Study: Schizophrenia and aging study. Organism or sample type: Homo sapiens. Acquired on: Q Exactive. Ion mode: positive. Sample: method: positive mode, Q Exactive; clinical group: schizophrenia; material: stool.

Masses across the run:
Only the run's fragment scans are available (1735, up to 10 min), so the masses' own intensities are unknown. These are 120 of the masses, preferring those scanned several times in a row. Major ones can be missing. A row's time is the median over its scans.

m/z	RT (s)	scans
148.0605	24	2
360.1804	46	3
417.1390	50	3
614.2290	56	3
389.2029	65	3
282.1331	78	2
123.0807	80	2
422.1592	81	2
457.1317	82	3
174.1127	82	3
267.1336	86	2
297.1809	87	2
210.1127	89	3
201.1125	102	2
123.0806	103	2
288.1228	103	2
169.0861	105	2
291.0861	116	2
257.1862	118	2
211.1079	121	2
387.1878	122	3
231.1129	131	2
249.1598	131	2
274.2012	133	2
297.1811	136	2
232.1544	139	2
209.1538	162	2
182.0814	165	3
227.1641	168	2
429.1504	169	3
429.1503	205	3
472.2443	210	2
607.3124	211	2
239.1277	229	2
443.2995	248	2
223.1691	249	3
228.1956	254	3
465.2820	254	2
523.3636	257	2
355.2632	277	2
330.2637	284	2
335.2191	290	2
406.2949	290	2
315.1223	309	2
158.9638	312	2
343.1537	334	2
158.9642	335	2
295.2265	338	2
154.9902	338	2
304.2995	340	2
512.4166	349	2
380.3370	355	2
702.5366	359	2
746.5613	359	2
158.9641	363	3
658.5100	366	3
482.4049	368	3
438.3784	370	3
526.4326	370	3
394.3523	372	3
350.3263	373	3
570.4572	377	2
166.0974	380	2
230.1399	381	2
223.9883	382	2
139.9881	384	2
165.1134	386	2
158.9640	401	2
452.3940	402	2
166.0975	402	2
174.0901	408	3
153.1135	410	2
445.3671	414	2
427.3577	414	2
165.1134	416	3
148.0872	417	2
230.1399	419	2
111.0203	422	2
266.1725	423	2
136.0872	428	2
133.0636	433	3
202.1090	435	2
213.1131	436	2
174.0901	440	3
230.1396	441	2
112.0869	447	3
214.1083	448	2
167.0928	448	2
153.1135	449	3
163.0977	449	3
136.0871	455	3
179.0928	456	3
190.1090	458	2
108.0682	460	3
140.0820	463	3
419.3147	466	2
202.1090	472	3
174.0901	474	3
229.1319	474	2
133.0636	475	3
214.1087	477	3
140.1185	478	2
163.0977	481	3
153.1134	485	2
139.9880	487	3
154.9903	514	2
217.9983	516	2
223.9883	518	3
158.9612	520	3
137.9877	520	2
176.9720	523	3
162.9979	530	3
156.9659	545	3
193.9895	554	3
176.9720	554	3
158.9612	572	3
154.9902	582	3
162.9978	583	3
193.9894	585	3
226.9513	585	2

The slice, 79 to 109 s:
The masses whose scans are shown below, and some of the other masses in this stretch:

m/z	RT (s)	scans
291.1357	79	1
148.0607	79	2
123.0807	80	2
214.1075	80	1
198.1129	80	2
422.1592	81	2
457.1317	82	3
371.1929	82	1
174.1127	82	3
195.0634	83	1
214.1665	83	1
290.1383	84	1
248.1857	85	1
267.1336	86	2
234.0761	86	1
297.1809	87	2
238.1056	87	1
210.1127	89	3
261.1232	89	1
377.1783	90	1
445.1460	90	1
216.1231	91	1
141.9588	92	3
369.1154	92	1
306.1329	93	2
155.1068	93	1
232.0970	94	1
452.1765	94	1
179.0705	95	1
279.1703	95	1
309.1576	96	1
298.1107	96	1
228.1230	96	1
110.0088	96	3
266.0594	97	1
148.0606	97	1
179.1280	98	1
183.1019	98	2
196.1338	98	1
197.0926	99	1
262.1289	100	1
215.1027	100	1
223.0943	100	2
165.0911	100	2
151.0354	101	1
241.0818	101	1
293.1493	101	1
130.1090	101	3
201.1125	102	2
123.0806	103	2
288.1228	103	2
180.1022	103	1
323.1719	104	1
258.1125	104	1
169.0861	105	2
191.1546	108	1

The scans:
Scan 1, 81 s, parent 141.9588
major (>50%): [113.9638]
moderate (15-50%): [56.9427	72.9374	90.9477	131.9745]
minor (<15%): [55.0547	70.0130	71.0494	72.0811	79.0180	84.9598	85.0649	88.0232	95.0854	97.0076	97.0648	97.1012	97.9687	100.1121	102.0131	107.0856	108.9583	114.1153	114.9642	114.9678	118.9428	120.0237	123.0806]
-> Likely inorganic or metal-containing ion. (p = 0.80)

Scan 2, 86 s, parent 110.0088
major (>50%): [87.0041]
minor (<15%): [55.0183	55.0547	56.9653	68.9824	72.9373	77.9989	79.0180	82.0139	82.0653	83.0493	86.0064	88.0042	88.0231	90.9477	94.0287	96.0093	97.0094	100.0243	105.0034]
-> Likely magnesium adduct ion: MgC3H4NO2+. (p = 0.94)

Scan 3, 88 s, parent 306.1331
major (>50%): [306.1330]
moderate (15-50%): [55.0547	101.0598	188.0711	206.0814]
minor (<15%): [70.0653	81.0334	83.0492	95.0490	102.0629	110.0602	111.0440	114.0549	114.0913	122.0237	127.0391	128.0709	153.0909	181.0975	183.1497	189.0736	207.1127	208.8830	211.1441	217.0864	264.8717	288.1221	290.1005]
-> Best ion formula, uncertain: C16H20NO5+. (p = 0.83).
Fragment ions: 55.0547 C4H7+; 70.0653 C4H8N+; 81.0334 C5H5O+; 83.0492 C5H7O+; 95.0490 C6H7O+; 101.0598 C5H9O2+; 110.0602 C6H8NO+; 111.0440 C6H7O2+; 114.0549 C5H8NO2+; 114.0913 C6H12NO+; 122.0237 C6H4NO2+; 127.0391 C6H7O3+; 128.0709 C6H10NO2+; 153.0909 C9H13O2+; 188.0711 C11H10NO2+; 206.0814 C11H12NO3+; 217.0864 C13H13O3+ (C3H7NO2 lost); 288.1221 C16H18NO4+ (H2O lost); 306.1330 precursor

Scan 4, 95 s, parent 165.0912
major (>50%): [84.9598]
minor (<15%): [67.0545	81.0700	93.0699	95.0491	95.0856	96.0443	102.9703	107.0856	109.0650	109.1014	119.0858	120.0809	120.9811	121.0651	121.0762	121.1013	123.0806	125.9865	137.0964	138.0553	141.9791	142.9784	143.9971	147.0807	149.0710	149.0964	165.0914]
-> By mass alone: 137.0964 C9H13O+, 123.0806 C8H11O+, 120.0809 C8H10N+, 109.0650 C7H9O+, 107.0856 C8H11+, 67.0545 C5H7+. No formula scored well. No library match.

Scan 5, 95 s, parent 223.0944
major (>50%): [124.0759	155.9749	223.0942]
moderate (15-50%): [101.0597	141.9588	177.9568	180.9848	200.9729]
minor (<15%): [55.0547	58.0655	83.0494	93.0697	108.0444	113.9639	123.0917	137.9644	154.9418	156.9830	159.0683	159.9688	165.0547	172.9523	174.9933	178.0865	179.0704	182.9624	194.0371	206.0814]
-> Likely inorganic or metal-containing ion. This scan alone may not settle the call. (p = 0.78)

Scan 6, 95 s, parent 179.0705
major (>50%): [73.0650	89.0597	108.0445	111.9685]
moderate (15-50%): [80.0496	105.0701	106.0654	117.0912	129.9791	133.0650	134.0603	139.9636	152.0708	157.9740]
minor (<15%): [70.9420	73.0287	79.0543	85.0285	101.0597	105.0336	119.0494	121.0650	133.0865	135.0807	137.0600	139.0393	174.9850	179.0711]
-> Ion C10H11O3+, likely [M+H]+ of C10H10O3; structure open. Much of the strong signal is not assigned to this ion.

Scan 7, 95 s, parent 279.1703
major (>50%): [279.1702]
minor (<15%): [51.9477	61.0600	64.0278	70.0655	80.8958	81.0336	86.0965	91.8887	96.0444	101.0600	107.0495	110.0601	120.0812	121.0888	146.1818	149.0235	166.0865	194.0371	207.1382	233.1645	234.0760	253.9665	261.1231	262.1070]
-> Best ion formula, uncertain: C15H23N2O3+. (p = 0.86).
Fragment ions: 70.0655 C4H8N+; 81.0336 C5H5O+; 86.0965 C5H12N+; 96.0444 C5H6NO+; 101.0600 C5H9O2+; 107.0495 C7H7O+; 110.0601 C6H8NO+; 120.0812 C8H10N+; 121.0888 C8H11N+•; 149.0235 C8H5O3+; 166.0865 C9H12NO2+; 207.1382 C13H19O2+ (C2H4N2O lost); 233.1645 C14H21N2O+ (CH2O2 lost); 279.1702 precursor
Possible structures for C15H22N2O3 [M+H]+ (probability): 0.11 H-Leu-Phe-OH, CC(C)CC(N)C(=O)NC(Cc1ccccc1)C(=O)O; 0.09 H-Ile-Phe, CCC(C)C(N)C(=O)NC(Cc1ccccc1)C(=O)O; 0.80 not listed

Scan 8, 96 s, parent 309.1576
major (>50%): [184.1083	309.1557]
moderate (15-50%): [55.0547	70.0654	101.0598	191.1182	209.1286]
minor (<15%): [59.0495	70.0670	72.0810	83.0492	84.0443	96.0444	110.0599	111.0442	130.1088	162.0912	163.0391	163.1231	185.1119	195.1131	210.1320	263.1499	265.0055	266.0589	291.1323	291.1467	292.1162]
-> By mass alone: 163.1231 C10H15N2+, 111.0442 C6H7O2+, 110.0599 C6H8NO+, 101.0598 C5H9O2+, 96.0444 C5H6NO+, 84.0443 C4H6NO+, 83.0492 C5H7O+, 72.0810 C4H10N+, 70.0654 C4H8N+, 59.0495 C3H7O+, 55.0547 C4H7+. Often a marker: 70.0654 (proline immonium); isomers are possible. No formula scored well. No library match.

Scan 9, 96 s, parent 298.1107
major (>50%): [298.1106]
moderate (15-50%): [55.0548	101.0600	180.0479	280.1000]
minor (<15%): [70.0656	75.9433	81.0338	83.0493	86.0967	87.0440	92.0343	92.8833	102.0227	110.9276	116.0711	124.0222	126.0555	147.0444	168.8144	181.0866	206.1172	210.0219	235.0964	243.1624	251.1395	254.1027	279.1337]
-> Ion C14H20NO4S+, likely [M+H]+ of C14H19NO4S; structure open. (p = 0.83).
Fragment ions: 55.0548 C4H7+; 70.0656 C4H8N+; 81.0338 C5H5O+; 83.0493 C5H7O+; 86.0967 C5H12N+; 87.0440 C4H7O2+; 92.0343 C2H6NO3+; 101.0600 C5H9O2+; 116.0711 C5H10NO2+; 124.0222 C6H6NS+; 126.0555 C6H8NO2+; 147.0444 C9H7O2+; 180.0479 C9H10NOS+; 181.0866 C10H13O3+; 206.1172 C12H16NO2+ (C2H4O2S lost); 210.0219 C9H8NO3S+ (C5H12O lost); 235.0964 C13H15O4+ (CH5NS lost); 280.1000 C14H18NO3S+ (H2O lost); 298.1106 precursor

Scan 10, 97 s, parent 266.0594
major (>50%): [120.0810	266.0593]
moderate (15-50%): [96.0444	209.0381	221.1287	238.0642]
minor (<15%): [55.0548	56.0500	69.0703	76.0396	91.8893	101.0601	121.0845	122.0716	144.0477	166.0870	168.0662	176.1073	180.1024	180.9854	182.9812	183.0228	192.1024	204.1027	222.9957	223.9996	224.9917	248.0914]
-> Best ion formula, uncertain: C11H12N3O3S+. (p = 0.59).
Fragment ions: 55.0548 C4H7+; 56.0500 C3H6N+; 69.0703 C5H9+; 76.0396 C2H6NO2+; 96.0444 C5H6NO+; 101.0601 C5H9O2+; 120.0810 C8H10N+; 122.0716 C6H8N3+; 166.0870 C9H12NO2+ (C2N2OS lost); 168.0662 C8H10NO3+ (C3H2N2S lost); 183.0228 C7H7N2O2S+ (C4H5NO lost); 209.0381 C9H9N2O2S+ (C2H3NO lost); 238.0642 C10H12N3O2S+ (CO lost); 266.0593 precursor

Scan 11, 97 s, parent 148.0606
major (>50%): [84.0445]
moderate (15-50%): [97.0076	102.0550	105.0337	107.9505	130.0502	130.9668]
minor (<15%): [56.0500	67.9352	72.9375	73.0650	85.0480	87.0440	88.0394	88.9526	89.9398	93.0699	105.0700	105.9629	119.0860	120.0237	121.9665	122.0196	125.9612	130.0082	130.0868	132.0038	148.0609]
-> [M+H]+ of C5H9NO4: glutamic acid, NC(CCC(=O)O)C(=O)O. (p = 0.93). Class: Carboxylic acids and derivatives.
Fragment ions: 56.0500 C3H6N+ (C2H4O4 lost); 84.0445 C4H6NO+ (CH2O2 + H2O lost); 87.0440 C4H7O2+ (CH3NO2 lost); 88.0394 C3H6NO2+ (C2H4O2 lost); 102.0550 C4H8NO2+ (CH2O2 lost); 130.0502 C5H8NO3+ (H2O lost); 148.0609 precursor
Possible structures for C5H9NO4 [M+H]+ (probability): 0.93 glutamic acid, NC(CCC(=O)O)C(=O)O; 0.07 not listed

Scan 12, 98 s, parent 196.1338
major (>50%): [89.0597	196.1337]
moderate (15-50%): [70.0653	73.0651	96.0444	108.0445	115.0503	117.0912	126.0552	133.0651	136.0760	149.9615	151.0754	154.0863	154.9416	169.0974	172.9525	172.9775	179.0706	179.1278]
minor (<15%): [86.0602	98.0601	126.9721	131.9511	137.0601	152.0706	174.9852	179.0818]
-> Best ion formula, uncertain: C11H18NO2+. (p = 0.68).
Fragment ions: 70.0653 C4H8N+; 73.0651 C4H9O+; 86.0602 C4H8NO+; 96.0444 C5H6NO+; 98.0601 C5H8NO+ (C6H10O lost); 108.0445 C6H6NO+ (C5H12O lost); 117.0912 C6H13O2+ (C5H5N lost); 126.0552 C6H8NO2+ (C5H10 lost); 133.0651 C9H9O+; 136.0760 C8H10NO+ (C3H8O lost); 137.0601 C8H9O2+ (C3H9N lost); 151.0754 C9H11O2+ (C2H7N lost); 152.0706 C8H10NO2+ (C3H8 lost); 154.0863 C8H12NO2+ (C3H6 lost); 196.1337 precursor

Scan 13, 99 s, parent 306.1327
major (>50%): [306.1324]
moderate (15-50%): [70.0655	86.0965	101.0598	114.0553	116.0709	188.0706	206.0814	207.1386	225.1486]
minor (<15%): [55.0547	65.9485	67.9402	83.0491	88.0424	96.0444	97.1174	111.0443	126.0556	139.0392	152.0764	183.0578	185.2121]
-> Best ion formula, uncertain: C16H20NO5+. This scan alone may not settle the call. (p = 0.75).
Fragment ions: 55.0547 C4H7+; 70.0655 C4H8N+; 83.0491 C5H7O+; 86.0965 C5H12N+; 96.0444 C5H6NO+; 101.0598 C5H9O2+; 111.0443 C6H7O2+; 114.0553 C5H8NO2+; 116.0709 C5H10NO2+; 126.0556 C6H8NO2+; 139.0392 C7H7O3+; 188.0706 C11H10NO2+; 206.0814 C11H12NO3+; 207.1386 C13H19O2+ (C3HNO3 lost); 306.1324 precursor

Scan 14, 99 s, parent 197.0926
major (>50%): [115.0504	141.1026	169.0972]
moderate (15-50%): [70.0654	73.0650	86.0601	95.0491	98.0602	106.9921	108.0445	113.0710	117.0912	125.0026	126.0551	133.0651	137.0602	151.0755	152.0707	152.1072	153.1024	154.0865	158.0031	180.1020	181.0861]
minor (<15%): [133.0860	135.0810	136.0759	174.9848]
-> Composition C9H13N2O3+; not identified further. This scan alone may not settle the call. (p = 0.96).
Fragment ions: 70.0654 C4H8N+; 73.0650 C4H9O+; 86.0601 C4H8NO+; 95.0491 C6H7O+; 98.0602 C5H8NO+ (C4H5NO2 lost); 108.0445 C6H6NO+ (C3H7NO2 lost); 113.0710 C5H9N2O+ (C4H4O2 lost); 115.0504 C4H7N2O2+ (C5H6O lost); 126.0551 C6H8NO2+ (C3H5NO lost); 136.0759 C8H10NO+ (CH3NO2 lost); 137.0602 C8H9O2+ (CH4N2O lost); 141.1026 C7H13N2O+ (C2O2 lost); 152.0707 C8H10NO2+ (CH3NO lost); 153.1024 C8H13N2O+ (CO2 lost); 154.0865 C8H12NO2+ (HNCO lost); 169.0972 C8H13N2O2+ (CO lost)
Possible structures for C9H14N2O4 [M+H-H2O]+ (probability): 0.10 4-(4,4-dimethyl-2,5-dioxoimidazolidin-1-yl)butanoic acid, CC1(C)NC(=O)N(CCCC(=O)O)C1=O; 0.90 not listed

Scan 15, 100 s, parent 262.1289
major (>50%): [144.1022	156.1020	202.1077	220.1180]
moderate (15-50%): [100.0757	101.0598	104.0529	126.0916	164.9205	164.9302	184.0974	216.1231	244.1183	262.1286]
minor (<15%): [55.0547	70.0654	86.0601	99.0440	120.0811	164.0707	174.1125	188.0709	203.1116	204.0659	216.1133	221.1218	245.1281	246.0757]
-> Ion C11H20NO6+, likely [M+H]+ of C11H19NO6; structure open. (p = 0.96).
Fragment ions: 55.0547 C4H7+; 70.0654 C4H8N+; 86.0601 C4H8NO+; 99.0440 C5H7O2+; 100.0757 C5H10NO+; 101.0598 C5H9O2+; 120.0811 C8H10N+; 126.0916 C7H12NO+; 144.1022 C7H14NO2+; 156.1020 C8H14NO2+; 164.0707 C9H10NO2+; 174.1125 C8H16NO3+ (C3H4O3 lost); 184.0974 C9H14NO3+ (C2H6O3 lost); 202.1077 C9H16NO4+ (C2H4O2 lost); 216.1231 C10H18NO4+ (CH2O2 lost); 220.1180 C9H18NO5+ (C2H2O lost); 244.1183 C11H18NO5+ (H2O lost); 262.1286 precursor

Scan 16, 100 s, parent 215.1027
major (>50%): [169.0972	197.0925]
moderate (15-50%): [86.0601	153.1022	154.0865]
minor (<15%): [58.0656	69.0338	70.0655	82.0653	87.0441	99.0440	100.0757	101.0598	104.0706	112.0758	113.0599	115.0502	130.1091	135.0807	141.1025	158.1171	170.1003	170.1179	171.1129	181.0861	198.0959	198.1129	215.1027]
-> Ion C9H15N2O4+, likely [M+H]+ of C9H14N2O4; structure open. (p = 0.94).
Fragment ions: 69.0338 C4H5O+; 70.0655 C4H8N+; 82.0653 C5H8N+; 86.0601 C4H8NO+; 87.0441 C4H7O2+; 99.0440 C5H7O2+; 100.0757 C5H10NO+; 101.0598 C5H9O2+; 104.0706 C4H10NO2+; 112.0758 C6H10NO+; 113.0599 C6H9O2+; 115.0502 C4H7N2O2+; 141.1025 C7H13N2O+ (C2H2O3 lost); 153.1022 C8H13N2O+ (CH2O3 lost); 154.0865 C8H12NO2+ (CH3NO2 lost); 169.0972 C8H13N2O2+ (CH2O2 lost); 171.1129 C8H15N2O2+ (CO2 lost); 197.0925 C9H13N2O3+ (H2O lost); 215.1027 precursor

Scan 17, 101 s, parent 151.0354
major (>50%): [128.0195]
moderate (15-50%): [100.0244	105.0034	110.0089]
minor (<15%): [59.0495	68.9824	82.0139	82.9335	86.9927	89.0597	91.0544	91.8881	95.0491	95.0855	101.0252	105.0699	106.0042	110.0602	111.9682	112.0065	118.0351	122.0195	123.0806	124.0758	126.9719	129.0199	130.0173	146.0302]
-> Likely magnesium adduct ion: MgC5H7N2O2+. (p = 0.79)

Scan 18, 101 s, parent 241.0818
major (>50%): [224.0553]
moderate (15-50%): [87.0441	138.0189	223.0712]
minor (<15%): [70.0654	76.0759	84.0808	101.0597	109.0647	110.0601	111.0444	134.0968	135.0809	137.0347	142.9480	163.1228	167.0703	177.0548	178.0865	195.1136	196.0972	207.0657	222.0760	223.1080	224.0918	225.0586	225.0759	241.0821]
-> Ion C10H13N2O5+, likely [M+H]+ of C10H12N2O5; structure open. (p = 0.84).
Fragment ions: 70.0654 C4H8N+; 87.0441 C4H7O2+; 134.0968 C9H12N+; 137.0347 C6H5N2O2+; 138.0189 C6H4NO3+; 167.0703 C9H11O3+ (CH2N2O2 lost); 223.0712 C10H11N2O4+ (H2O lost); 224.0553 C10H10NO5+ (NH3 lost); 241.0821 precursor

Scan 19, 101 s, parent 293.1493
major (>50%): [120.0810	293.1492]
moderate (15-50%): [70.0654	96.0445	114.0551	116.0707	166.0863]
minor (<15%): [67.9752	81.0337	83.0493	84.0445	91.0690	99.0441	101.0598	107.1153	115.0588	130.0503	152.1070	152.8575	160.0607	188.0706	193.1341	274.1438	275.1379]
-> Best ion formula, uncertain: C15H21N2O4+. (p = 0.70).
Fragment ions: 70.0654 C4H8N+; 81.0337 C5H5O+; 83.0493 C5H7O+; 84.0445 C4H6NO+; 96.0445 C5H6NO+; 99.0441 C5H7O2+; 101.0598 C5H9O2+; 114.0551 C5H8NO2+; 116.0707 C5H10NO2+; 120.0810 C8H10N+; 130.0503 C5H8NO3+; 152.1070 C9H14NO+; 160.0607 C6H10NO4+; 166.0863 C9H12NO2+; 188.0706 C11H10NO2+; 193.1341 C11H17N2O+; 275.1379 C15H19N2O3+ (H2O lost); 293.1492 precursor

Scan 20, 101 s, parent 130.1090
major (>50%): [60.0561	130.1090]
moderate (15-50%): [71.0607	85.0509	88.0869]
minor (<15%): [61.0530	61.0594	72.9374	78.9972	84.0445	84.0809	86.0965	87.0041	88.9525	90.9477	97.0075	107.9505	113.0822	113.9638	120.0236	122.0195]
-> Composition C4H12N5+; not identified further. (p = 1.00).
Fragment ions: 71.0607 C3H7N2+ (CH5N3 lost); 88.0869 C3H10N3+ (CH2N2 lost); 113.0822 C4H9N4+ (NH3 lost); 130.1090 precursor

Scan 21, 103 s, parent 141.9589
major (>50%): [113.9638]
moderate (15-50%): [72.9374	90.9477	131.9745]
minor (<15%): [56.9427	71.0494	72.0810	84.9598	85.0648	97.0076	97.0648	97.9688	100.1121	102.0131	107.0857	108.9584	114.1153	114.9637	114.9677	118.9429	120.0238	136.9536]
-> Likely inorganic or metal-containing ion. (p = 0.80)

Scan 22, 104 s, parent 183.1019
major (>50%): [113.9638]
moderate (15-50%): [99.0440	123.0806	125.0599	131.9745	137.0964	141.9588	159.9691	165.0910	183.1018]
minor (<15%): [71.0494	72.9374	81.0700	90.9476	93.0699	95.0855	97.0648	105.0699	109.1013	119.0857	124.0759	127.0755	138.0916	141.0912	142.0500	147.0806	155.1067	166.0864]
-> Ion C10H15O3+, likely [M+H]+ of C10H14O3; structure open. Much of the strong signal is not assigned to this ion.

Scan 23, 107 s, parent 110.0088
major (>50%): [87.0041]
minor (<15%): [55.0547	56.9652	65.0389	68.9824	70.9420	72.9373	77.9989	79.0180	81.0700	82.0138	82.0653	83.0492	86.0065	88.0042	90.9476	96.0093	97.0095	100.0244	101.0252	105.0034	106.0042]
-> Likely magnesium adduct ion: MgC3H4NO2+. (p = 0.94)

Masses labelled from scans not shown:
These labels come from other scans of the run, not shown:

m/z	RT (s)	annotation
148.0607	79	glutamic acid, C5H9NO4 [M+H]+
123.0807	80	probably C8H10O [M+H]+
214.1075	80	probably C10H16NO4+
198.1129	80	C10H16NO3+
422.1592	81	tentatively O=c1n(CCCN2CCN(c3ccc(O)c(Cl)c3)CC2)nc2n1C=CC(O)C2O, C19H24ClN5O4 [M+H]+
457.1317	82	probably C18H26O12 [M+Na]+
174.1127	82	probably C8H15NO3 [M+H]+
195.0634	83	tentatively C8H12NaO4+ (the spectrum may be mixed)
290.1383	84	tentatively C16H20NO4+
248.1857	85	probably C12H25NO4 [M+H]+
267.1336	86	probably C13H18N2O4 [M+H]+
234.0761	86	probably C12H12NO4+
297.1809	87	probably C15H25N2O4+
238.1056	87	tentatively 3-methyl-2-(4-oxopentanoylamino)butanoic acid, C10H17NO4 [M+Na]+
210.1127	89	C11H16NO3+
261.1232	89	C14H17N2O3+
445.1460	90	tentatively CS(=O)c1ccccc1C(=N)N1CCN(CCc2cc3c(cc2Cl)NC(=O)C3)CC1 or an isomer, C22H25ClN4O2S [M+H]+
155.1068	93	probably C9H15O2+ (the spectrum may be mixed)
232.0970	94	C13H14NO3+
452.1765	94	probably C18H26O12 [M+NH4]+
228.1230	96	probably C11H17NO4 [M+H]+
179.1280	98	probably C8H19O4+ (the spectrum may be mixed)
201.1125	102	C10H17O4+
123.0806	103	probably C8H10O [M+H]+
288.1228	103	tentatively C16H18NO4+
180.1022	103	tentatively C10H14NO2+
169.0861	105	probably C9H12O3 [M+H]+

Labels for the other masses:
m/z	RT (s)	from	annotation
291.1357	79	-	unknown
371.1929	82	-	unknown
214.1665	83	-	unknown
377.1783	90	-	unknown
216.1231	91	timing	probably [M+H]+ of the molecule that gives 238.1056 (C10H17NO4)
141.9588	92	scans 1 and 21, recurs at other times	probably an inorganic or metal-containing ion (perhaps background, or a peak's tail)
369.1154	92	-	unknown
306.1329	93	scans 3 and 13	tentatively C16H20NO5+
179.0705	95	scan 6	probably C10H10O3 [M+H]+ (the spectrum may be mixed)
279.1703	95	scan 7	tentatively C15H23N2O3+
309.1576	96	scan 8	unknown
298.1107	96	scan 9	probably C14H19NO4S [M+H]+
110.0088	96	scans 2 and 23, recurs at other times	probably a magnesium adduct ion (perhaps background, or a peak's tail)
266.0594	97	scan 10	tentatively C11H12N3O3S+
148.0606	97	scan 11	glutamic acid, C5H9NO4 [M+H]+
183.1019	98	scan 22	probably C10H14O3 [M+H]+ (the spectrum may be mixed)
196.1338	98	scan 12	tentatively C11H18NO2+
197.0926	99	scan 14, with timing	probably [M+H-H2O]+ of the molecule that gives 215.1027 (C9H14N2O4)
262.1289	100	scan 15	probably C11H19NO6 [M+H]+
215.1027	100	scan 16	probably C9H14N2O4 [M+H]+
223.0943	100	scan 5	probably an inorganic or metal-containing ion
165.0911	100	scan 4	unknown
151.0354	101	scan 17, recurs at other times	probably a magnesium adduct ion (perhaps background, or a peak's tail)
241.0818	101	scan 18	probably C10H12N2O5 [M+H]+
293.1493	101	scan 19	tentatively C15H21N2O4+
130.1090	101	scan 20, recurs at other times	C4H12N5+ (perhaps background, or a peak's tail)
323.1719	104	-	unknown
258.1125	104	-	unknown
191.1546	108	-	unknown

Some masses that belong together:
- At 87 s, 2 masses probably come from one molecule, tentatively 3-methyl-2-(4-oxopentanoylamino)butanoic acid (C10H17NO4): 238.1056 [M+Na]+ and 216.1231 [M+H]+.
- At 100 s, 2 masses probably come from one molecule, C9H14N2O4: 215.1027 [M+H]+ and 197.0926 [M+H-H2O]+.